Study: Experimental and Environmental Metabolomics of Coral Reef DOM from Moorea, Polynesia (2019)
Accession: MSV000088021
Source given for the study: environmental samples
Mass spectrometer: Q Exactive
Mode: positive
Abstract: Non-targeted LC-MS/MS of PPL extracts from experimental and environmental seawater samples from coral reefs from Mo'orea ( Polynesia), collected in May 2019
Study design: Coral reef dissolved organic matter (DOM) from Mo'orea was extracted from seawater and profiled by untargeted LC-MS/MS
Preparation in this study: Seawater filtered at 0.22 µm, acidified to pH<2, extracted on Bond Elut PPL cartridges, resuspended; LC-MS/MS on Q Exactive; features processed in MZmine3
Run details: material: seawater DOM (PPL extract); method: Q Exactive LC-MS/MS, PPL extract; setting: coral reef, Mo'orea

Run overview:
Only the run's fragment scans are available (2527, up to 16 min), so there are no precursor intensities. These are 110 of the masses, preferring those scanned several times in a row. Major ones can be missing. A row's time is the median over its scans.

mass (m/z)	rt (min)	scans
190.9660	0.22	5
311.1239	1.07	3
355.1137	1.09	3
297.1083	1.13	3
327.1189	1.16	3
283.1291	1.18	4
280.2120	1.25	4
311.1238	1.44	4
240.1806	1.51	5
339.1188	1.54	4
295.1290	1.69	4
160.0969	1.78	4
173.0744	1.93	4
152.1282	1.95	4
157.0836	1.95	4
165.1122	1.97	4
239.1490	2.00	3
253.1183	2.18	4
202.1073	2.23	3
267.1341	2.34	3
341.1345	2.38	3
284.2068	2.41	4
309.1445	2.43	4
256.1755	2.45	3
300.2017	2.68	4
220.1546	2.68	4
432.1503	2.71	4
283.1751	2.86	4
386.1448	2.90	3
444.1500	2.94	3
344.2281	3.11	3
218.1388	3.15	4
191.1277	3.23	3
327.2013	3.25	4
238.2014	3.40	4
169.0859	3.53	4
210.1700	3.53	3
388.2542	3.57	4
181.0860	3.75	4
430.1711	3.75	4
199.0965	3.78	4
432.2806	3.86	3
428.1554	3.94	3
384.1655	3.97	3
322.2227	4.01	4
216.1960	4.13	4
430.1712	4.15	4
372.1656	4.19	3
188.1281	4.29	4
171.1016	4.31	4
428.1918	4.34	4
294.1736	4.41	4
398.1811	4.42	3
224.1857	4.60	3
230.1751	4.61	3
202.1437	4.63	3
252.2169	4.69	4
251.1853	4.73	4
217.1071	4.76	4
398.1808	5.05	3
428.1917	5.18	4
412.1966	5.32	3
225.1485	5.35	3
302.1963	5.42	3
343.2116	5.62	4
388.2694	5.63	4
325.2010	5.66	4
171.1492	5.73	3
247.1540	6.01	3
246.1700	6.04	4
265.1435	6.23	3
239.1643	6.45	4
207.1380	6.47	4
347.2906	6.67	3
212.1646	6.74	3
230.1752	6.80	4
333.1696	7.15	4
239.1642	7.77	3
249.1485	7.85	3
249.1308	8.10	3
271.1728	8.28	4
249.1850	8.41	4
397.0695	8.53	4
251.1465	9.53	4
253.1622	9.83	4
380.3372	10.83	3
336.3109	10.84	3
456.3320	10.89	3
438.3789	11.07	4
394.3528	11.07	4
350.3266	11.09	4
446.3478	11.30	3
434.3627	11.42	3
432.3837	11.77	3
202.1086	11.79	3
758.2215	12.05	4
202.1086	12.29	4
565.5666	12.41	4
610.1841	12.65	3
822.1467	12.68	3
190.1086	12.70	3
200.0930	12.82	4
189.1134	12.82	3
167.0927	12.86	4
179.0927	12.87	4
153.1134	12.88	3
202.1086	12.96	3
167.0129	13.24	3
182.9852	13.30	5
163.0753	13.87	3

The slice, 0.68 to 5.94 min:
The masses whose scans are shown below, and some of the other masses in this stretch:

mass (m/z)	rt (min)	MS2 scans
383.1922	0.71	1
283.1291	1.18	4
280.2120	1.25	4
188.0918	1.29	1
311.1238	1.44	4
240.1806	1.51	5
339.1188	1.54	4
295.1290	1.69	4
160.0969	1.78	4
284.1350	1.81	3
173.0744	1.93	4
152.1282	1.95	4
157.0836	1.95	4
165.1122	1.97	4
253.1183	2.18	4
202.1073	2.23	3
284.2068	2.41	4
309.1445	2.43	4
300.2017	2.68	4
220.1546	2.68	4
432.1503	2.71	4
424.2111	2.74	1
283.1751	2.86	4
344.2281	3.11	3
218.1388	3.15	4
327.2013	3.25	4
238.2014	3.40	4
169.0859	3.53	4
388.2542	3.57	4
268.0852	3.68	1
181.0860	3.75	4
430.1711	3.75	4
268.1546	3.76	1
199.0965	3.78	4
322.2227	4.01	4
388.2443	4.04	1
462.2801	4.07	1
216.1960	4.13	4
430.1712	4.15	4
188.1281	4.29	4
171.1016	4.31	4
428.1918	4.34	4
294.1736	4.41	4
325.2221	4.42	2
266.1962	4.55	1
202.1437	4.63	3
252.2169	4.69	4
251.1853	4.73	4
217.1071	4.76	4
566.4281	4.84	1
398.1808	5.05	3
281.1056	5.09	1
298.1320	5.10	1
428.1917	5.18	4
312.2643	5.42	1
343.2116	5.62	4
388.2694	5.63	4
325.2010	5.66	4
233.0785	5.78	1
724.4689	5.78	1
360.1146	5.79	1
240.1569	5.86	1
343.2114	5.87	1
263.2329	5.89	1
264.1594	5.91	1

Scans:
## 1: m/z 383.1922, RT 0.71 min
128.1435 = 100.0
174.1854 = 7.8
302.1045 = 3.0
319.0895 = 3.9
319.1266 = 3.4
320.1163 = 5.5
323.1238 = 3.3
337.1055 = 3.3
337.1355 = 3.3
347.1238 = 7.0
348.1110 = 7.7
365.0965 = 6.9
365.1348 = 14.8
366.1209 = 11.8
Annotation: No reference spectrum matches. No formula scored well. By mass alone: 174.1854 C10H24NO+, 128.1435 C8H18N+.

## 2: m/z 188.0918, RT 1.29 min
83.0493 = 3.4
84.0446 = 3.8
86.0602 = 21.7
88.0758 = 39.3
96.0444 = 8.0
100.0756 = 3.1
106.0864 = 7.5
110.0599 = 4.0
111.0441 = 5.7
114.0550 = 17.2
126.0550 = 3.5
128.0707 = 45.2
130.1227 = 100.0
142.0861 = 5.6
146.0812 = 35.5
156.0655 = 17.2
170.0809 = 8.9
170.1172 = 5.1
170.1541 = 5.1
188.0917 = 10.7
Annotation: Ion C8H14NO4+, likely [M+H]+ of C8H13NO4; structure open. Confidence 0.83.
Peak formulas, by exact mass:
188.0917 precursor
170.0809 C8H12NO3+ (loss of H2O)
156.0655 C7H10NO3+ (loss of CH4O)
146.0812 C6H12NO3+ (loss of C2H2O)
142.0861 C7H12NO2+ (loss of CH2O2)
128.0707 C6H10NO2+ (loss of C2H4O2)
114.0550 C5H8NO2+ (loss of C3H6O2)
111.0441 C6H7O2+ (loss of C2H7NO2)
110.0599 C6H8NO+ (loss of C2H6O3)
106.0864 C4H12NO2+ (loss of C4H2O2)
96.0444 C5H6NO+ (loss of C3H8O3)
88.0758 C4H10NO+
86.0602 C4H8NO+

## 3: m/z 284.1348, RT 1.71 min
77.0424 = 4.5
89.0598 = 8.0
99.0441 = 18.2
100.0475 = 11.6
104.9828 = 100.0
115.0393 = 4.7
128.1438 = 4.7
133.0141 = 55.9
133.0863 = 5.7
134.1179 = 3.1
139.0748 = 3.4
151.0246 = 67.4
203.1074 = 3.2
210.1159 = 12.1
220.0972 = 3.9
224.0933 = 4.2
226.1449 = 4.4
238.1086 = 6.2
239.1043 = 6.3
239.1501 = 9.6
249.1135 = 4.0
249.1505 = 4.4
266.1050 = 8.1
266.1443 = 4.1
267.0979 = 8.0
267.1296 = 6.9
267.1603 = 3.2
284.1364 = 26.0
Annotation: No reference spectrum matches. No formula scored well. By mass alone: 133.0863 C6H13O3+, 89.0598 C4H9O2+.

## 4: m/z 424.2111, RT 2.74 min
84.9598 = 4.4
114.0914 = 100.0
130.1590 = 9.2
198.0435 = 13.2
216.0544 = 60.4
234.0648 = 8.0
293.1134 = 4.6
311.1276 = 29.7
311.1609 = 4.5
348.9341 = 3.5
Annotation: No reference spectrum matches. No formula scored well. By mass alone: 130.1590 C8H20N+, 114.0914 C6H12NO+.

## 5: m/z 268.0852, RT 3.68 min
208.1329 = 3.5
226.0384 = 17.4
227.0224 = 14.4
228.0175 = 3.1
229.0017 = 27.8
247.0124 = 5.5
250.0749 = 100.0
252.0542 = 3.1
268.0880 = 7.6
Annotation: Reads as metal adduct ion. Confidence 0.62.

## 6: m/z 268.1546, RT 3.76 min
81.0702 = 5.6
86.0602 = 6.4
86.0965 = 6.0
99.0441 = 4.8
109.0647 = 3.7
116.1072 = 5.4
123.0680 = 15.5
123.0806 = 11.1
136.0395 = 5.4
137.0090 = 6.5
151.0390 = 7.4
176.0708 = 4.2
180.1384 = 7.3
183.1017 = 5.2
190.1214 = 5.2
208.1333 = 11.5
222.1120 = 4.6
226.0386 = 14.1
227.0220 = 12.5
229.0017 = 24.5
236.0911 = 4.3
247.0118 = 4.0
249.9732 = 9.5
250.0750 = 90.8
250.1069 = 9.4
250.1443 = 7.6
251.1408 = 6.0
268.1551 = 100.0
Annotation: Ion formula C14H22NO4+; adduct and structure open. This scan alone may not settle the call.

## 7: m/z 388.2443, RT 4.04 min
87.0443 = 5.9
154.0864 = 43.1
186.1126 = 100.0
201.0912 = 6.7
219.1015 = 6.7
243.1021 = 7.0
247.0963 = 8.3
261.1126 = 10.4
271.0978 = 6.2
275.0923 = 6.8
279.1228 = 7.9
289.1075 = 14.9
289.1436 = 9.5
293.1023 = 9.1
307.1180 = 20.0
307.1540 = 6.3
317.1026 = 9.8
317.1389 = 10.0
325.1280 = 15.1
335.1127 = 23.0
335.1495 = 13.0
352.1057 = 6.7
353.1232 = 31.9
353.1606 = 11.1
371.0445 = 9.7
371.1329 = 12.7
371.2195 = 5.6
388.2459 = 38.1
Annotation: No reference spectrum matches. No formula scored well. By mass alone: 154.0864 C8H12NO2+, 87.0443 C4H7O2+.

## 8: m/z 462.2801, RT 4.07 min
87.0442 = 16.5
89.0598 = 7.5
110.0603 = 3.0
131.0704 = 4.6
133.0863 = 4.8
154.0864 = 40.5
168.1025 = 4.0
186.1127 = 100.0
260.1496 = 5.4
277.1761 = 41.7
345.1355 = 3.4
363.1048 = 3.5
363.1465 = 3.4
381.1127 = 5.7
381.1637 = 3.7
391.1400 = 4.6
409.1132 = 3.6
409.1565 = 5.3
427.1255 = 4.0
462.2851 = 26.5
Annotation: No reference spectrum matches. No formula scored well. By mass alone: 154.0864 C8H12NO2+, 89.0598 C4H9O2+, 87.0442 C4H7O2+.

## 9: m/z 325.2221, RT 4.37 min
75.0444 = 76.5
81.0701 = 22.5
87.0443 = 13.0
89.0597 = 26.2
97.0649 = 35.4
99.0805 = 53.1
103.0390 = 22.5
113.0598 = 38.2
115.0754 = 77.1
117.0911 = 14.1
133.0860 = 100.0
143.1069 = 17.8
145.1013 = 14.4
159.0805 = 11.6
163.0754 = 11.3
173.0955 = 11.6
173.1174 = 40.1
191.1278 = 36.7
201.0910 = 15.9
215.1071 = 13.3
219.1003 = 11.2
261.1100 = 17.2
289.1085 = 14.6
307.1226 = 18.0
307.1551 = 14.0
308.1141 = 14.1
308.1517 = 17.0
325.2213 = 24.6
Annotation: Ion C15H33O7+, likely [M+H]+ of C15H32O7; structure open. Confidence 0.95.
Peak formulas, by exact mass:
325.2213 precursor
191.1278 C9H19O4+
173.1174 C9H17O3+
173.0955 C12H13O+
163.0754 C10H11O2+
159.0805 C11H11O+
145.1013 C11H13+
143.1069 C8H15O2+
133.0860 C6H13O3+
117.0911 C6H13O2+
115.0754 C6H11O2+
113.0598 C6H9O2+
103.0390 C4H7O3+
99.0805 C6H11O+
97.0649 C6H9O+
89.0597 C4H9O2+
87.0443 C4H7O2+
81.0701 C6H9+
75.0444 C3H7O2+

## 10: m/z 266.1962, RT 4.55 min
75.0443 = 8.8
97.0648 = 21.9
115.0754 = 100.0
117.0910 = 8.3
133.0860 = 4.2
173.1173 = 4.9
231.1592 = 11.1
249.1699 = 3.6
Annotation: Ion C12H28NO5+, likely [M+NH4]+ of C12H24O5; structure open. Confidence 0.99.
Peak formulas, by exact mass:
231.1592 C12H23O4+ (loss of H2O + NH3)
173.1173 C9H17O3+
133.0860 C6H13O3+
117.0910 C6H13O2+
115.0754 C6H11O2+
97.0648 C6H9O+
75.0443 C3H7O2+

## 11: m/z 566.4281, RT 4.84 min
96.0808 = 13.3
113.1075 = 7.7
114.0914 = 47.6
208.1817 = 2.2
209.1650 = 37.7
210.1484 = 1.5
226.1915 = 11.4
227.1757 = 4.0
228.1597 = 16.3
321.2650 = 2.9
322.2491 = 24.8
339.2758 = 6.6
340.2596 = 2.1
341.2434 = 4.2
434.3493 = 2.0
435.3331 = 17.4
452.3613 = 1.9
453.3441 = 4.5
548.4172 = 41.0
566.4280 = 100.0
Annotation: Tentatively O=C1CCCCCNC(=O)CCCCCNC(=O)CCCCCNC(=O)CCCCCNC(=O)CCCCCN1 (C30H55N5O5, [M+H]+). Confidence 0.58.
Peak formulas, by exact mass:
566.4280 precursor
548.4172 C30H54N5O4+ (loss of H2O)
453.3441 C24H45N4O4+
435.3331 C24H43N4O3+
434.3493 C24H44N5O2+
341.2434 C18H33N2O4+
340.2596 C18H34N3O3+
339.2758 C18H35N4O2+
322.2491 C18H32N3O2+
321.2650 C18H33N4O+
228.1597 C12H22NO3+
227.1757 C12H23N2O2+
226.1915 C12H24N3O+
209.1650 C12H21N2O+
208.1817 C12H22N3+
114.0914 C6H12NO+
113.1075 C6H13N2+
96.0808 C6H10N+
Chance of each structure for C30H55N5O5 [M+H]+:
O=C1CCCCCNC(=O)CCCCCNC(=O)CCCCCNC(=O)CCCCCNC(=O)CCCCCN1 0.58
something else 0.42

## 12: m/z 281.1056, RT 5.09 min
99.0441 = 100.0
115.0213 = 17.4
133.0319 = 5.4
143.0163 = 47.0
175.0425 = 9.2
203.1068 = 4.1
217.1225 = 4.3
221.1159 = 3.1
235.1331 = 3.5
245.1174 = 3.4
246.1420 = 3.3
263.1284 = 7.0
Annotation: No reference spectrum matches. Formula candidates: C11H21O6S+ 0.24. By mass alone: 99.0441 C5H7O2+.

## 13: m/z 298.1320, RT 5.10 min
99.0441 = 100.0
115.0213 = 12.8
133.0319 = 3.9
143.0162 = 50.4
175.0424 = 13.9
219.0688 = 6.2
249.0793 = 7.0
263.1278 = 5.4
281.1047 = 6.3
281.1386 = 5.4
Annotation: The ion is best explained as C11H24NO6S+.
Peak formulas, by exact mass:
281.1047 C11H21O6S+ (loss of NH3)
249.0793 C10H17O5S+
219.0688 C9H15O4S+
143.0162 C6H7O2S+
115.0213 C5H7OS+
99.0441 C5H7O2+

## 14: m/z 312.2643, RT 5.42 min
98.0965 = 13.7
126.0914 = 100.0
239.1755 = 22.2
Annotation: Ion formula probably C17H34N3O2+. Confidence 0.52.
Peak formulas, by exact mass:
239.1755 C13H23N2O2+ (loss of C4H11N)
126.0914 C7H12NO+
98.0965 C6H12N+

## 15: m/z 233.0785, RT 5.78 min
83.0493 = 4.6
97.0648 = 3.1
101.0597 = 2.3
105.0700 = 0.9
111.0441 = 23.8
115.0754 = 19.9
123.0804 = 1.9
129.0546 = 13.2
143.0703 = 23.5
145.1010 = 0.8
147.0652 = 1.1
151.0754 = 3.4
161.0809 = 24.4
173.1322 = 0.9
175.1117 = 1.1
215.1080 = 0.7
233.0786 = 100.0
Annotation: Ion formula probably C11H14NaO4+. Confidence 0.54.
Peak formulas, by exact mass:
233.0786 precursor
161.0809 C7H13O4+ (loss of C4HNa)
151.0754 C9H11O2+ (loss of C2H3NaO2)
147.0652 C6H11O4+ (loss of C5H3Na)
143.0703 C7H11O3+ (loss of C4H3NaO)
129.0546 C6H9O3+
123.0804 C8H11O+
115.0754 C6H11O2+
111.0441 C6H7O2+
101.0597 C5H9O2+
97.0648 C6H9O+
83.0493 C5H7O+

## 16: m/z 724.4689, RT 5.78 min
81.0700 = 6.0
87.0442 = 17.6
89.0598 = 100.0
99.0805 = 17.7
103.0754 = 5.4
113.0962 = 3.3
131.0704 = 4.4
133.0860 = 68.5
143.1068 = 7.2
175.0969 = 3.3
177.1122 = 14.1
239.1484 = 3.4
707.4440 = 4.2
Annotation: Ion C32H70NO16+, likely [M+NH4]+ of C32H66O16; structure open. Confidence 0.80. Class: Organooxygen compounds.
Peak formulas, by exact mass:
707.4440 C32H67O16+ (loss of NH3)
177.1122 C8H17O4+
143.1068 C8H15O2+
133.0860 C6H13O3+
131.0704 C6H11O3+
103.0754 C5H11O2+
99.0805 C6H11O+
89.0598 C4H9O2+
87.0442 C4H7O2+
81.0700 C6H9+

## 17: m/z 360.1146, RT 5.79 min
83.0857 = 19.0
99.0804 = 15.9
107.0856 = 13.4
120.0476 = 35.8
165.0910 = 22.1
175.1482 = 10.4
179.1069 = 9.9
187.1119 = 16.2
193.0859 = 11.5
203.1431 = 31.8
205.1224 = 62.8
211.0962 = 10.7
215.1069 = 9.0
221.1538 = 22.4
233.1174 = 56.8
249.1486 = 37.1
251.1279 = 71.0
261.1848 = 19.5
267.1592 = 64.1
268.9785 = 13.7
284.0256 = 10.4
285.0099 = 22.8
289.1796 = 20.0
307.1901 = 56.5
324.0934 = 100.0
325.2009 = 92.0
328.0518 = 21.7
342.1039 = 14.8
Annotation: Likely calcium adduct ion: CaC14H26NO5S+. Confidence 0.57.

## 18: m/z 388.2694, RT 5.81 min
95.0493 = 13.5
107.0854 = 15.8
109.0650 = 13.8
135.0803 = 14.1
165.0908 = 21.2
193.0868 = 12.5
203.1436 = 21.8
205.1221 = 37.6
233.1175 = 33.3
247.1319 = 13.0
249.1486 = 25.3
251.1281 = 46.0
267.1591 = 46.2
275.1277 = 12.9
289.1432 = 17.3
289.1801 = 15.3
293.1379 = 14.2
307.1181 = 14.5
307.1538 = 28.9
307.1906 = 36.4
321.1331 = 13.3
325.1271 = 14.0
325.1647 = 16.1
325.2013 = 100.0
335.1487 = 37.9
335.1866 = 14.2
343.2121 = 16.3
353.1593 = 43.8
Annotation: Ion C20H38NO6+, likely [M+NH4]+ of C20H34O6; structure open.

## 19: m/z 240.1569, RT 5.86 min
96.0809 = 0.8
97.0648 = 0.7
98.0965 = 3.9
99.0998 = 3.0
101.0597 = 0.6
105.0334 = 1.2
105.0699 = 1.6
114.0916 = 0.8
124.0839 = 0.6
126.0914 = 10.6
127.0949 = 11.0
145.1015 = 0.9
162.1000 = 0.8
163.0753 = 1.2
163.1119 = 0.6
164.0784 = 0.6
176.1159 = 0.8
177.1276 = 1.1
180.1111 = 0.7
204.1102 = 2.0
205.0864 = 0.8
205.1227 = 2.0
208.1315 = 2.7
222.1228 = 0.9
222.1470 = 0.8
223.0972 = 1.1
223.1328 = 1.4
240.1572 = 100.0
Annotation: Ion formula C11H23NNaO3+; adduct and structure open. This ion alone may not settle the call.

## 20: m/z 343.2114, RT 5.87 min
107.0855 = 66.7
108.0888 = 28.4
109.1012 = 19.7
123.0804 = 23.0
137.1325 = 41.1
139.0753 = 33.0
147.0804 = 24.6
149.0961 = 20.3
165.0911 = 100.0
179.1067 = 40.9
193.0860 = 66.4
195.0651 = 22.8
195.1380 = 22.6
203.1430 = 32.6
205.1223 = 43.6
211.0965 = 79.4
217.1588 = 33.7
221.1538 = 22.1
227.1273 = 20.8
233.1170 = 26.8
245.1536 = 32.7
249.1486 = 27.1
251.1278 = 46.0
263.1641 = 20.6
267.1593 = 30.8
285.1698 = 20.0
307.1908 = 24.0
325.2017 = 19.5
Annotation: Ion C18H31O6+, likely [M+H]+ of C18H30O6; structure open. Confidence 0.78.
Peak formulas, by exact mass:
325.2017 C18H29O5+ (loss of H2O)
307.1908 C18H27O4+ (loss of 2 H2O)
285.1698 C15H25O5+ (loss of C3H6O)
267.1593 C15H23O4+ (loss of C3H8O2)
263.1641 C16H23O3+
249.1486 C15H21O3+
245.1536 C16H21O2+
227.1273 C12H19O4+
221.1538 C14H21O2+
217.1588 C15H21O+
211.0965 C11H15O4+
195.1380 C12H19O2+
179.1067 C11H15O2+
165.0911 C10H13O2+
149.0961 C10H13O+
147.0804 C10H11O+
139.0753 C8H11O2+
137.1325 C10H17+
123.0804 C8H11O+
109.1012 C8H13+
107.0855 C8H11+

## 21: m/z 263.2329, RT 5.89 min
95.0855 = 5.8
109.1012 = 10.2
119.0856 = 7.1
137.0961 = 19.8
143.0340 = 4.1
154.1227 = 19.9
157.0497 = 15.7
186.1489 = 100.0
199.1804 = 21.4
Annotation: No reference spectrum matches. Formula candidates: C13H31N2O3+ 0.36.

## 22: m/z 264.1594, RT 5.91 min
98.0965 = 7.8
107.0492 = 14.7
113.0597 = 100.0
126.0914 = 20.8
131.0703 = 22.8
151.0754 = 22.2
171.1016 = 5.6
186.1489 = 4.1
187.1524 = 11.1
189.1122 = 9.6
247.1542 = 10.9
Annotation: Ion C15H22NO3+, likely [M+H]+ of C15H21NO3; structure open. Confidence 0.74.
Peak formulas, by exact mass:
171.1016 C9H15O3+ (loss of C6H7N)
151.0754 C9H11O2+
131.0703 C6H11O3+
126.0914 C7H12NO+
113.0597 C6H9O2+
107.0492 C7H7O+
98.0965 C6H12N+

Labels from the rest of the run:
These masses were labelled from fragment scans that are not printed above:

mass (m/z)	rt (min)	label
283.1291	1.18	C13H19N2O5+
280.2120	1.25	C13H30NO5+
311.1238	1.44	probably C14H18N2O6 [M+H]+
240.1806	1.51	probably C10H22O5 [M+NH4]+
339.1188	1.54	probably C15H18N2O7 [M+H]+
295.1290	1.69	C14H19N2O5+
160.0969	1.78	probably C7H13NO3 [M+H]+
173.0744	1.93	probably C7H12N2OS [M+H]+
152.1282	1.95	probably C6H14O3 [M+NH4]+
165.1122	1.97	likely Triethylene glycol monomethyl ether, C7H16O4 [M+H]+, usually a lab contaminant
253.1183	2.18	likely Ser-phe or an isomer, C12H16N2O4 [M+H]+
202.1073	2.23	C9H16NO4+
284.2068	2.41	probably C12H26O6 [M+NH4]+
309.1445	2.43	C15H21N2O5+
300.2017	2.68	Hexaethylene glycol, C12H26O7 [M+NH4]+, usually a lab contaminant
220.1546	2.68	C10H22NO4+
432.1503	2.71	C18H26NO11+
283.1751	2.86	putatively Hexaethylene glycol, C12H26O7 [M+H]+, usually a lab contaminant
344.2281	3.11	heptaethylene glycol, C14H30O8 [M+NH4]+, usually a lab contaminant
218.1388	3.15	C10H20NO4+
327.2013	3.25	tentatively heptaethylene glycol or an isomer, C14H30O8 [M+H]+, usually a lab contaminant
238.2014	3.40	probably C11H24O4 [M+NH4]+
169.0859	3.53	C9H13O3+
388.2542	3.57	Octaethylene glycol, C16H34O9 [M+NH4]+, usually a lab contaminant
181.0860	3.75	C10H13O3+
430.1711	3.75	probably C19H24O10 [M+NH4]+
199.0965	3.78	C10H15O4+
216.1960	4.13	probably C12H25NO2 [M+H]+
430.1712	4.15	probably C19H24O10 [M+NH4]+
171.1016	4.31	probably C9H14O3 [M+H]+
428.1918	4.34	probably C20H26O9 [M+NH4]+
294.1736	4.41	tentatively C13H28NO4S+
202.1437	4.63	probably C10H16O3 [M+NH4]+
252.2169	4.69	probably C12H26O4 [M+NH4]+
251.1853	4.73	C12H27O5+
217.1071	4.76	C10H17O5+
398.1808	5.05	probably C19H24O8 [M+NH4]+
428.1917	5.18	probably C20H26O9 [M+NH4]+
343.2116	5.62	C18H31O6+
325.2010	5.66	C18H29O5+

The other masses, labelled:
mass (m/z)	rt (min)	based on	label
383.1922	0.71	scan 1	unknown
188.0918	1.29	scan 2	probably C8H13NO4 [M+H]+
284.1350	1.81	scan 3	unknown
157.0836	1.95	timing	probably [M+Na]+ of the molecule that gives 152.1282 (C6H14O3)
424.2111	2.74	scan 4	unknown
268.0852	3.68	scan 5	probably a metal adduct ion
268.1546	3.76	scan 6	probably C14H22NO4+
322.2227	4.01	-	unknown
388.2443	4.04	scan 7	unknown
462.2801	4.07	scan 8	unknown
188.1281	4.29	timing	probably [M+NH4]+ of the molecule that gives 171.1016 (C9H14O3)
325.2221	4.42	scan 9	probably C15H32O7 [M+H]+
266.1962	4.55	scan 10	probably C12H24O5 [M+NH4]+
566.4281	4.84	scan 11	tentatively O=C1CCCCCNC(=O)CCCCCNC(=O)CCCCCNC(=O)CCCCCNC(=O)CCCCCN1, C30H55N5O5 [M+H]+, usually a lab contaminant
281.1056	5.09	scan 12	unknown
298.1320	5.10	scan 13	C11H24NO6S+
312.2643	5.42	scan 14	tentatively C17H34N3O2+
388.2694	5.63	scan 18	probably C20H34O6 [M+NH4]+
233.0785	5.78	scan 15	tentatively C11H14NaO4+
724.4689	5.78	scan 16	probably C32H66O16 [M+NH4]+, in a PEG-type series, so probably a contaminant
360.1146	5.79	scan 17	probably a calcium adduct ion
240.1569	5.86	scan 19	probably C11H23NNaO3+
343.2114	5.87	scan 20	probably C18H30O6 [M+H]+
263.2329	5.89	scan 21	unknown
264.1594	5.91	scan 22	probably C15H21NO3 [M+H]+

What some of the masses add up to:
- At 1.95 min, 2 masses probably come from one molecule, C6H14O3: 152.1282 [M+NH4]+ and 157.0836 [M+Na]+.
- At 4.31 min, 2 masses probably come from one molecule, C9H14O3: 171.1016 [M+H]+ and 188.1281 [M+NH4]+.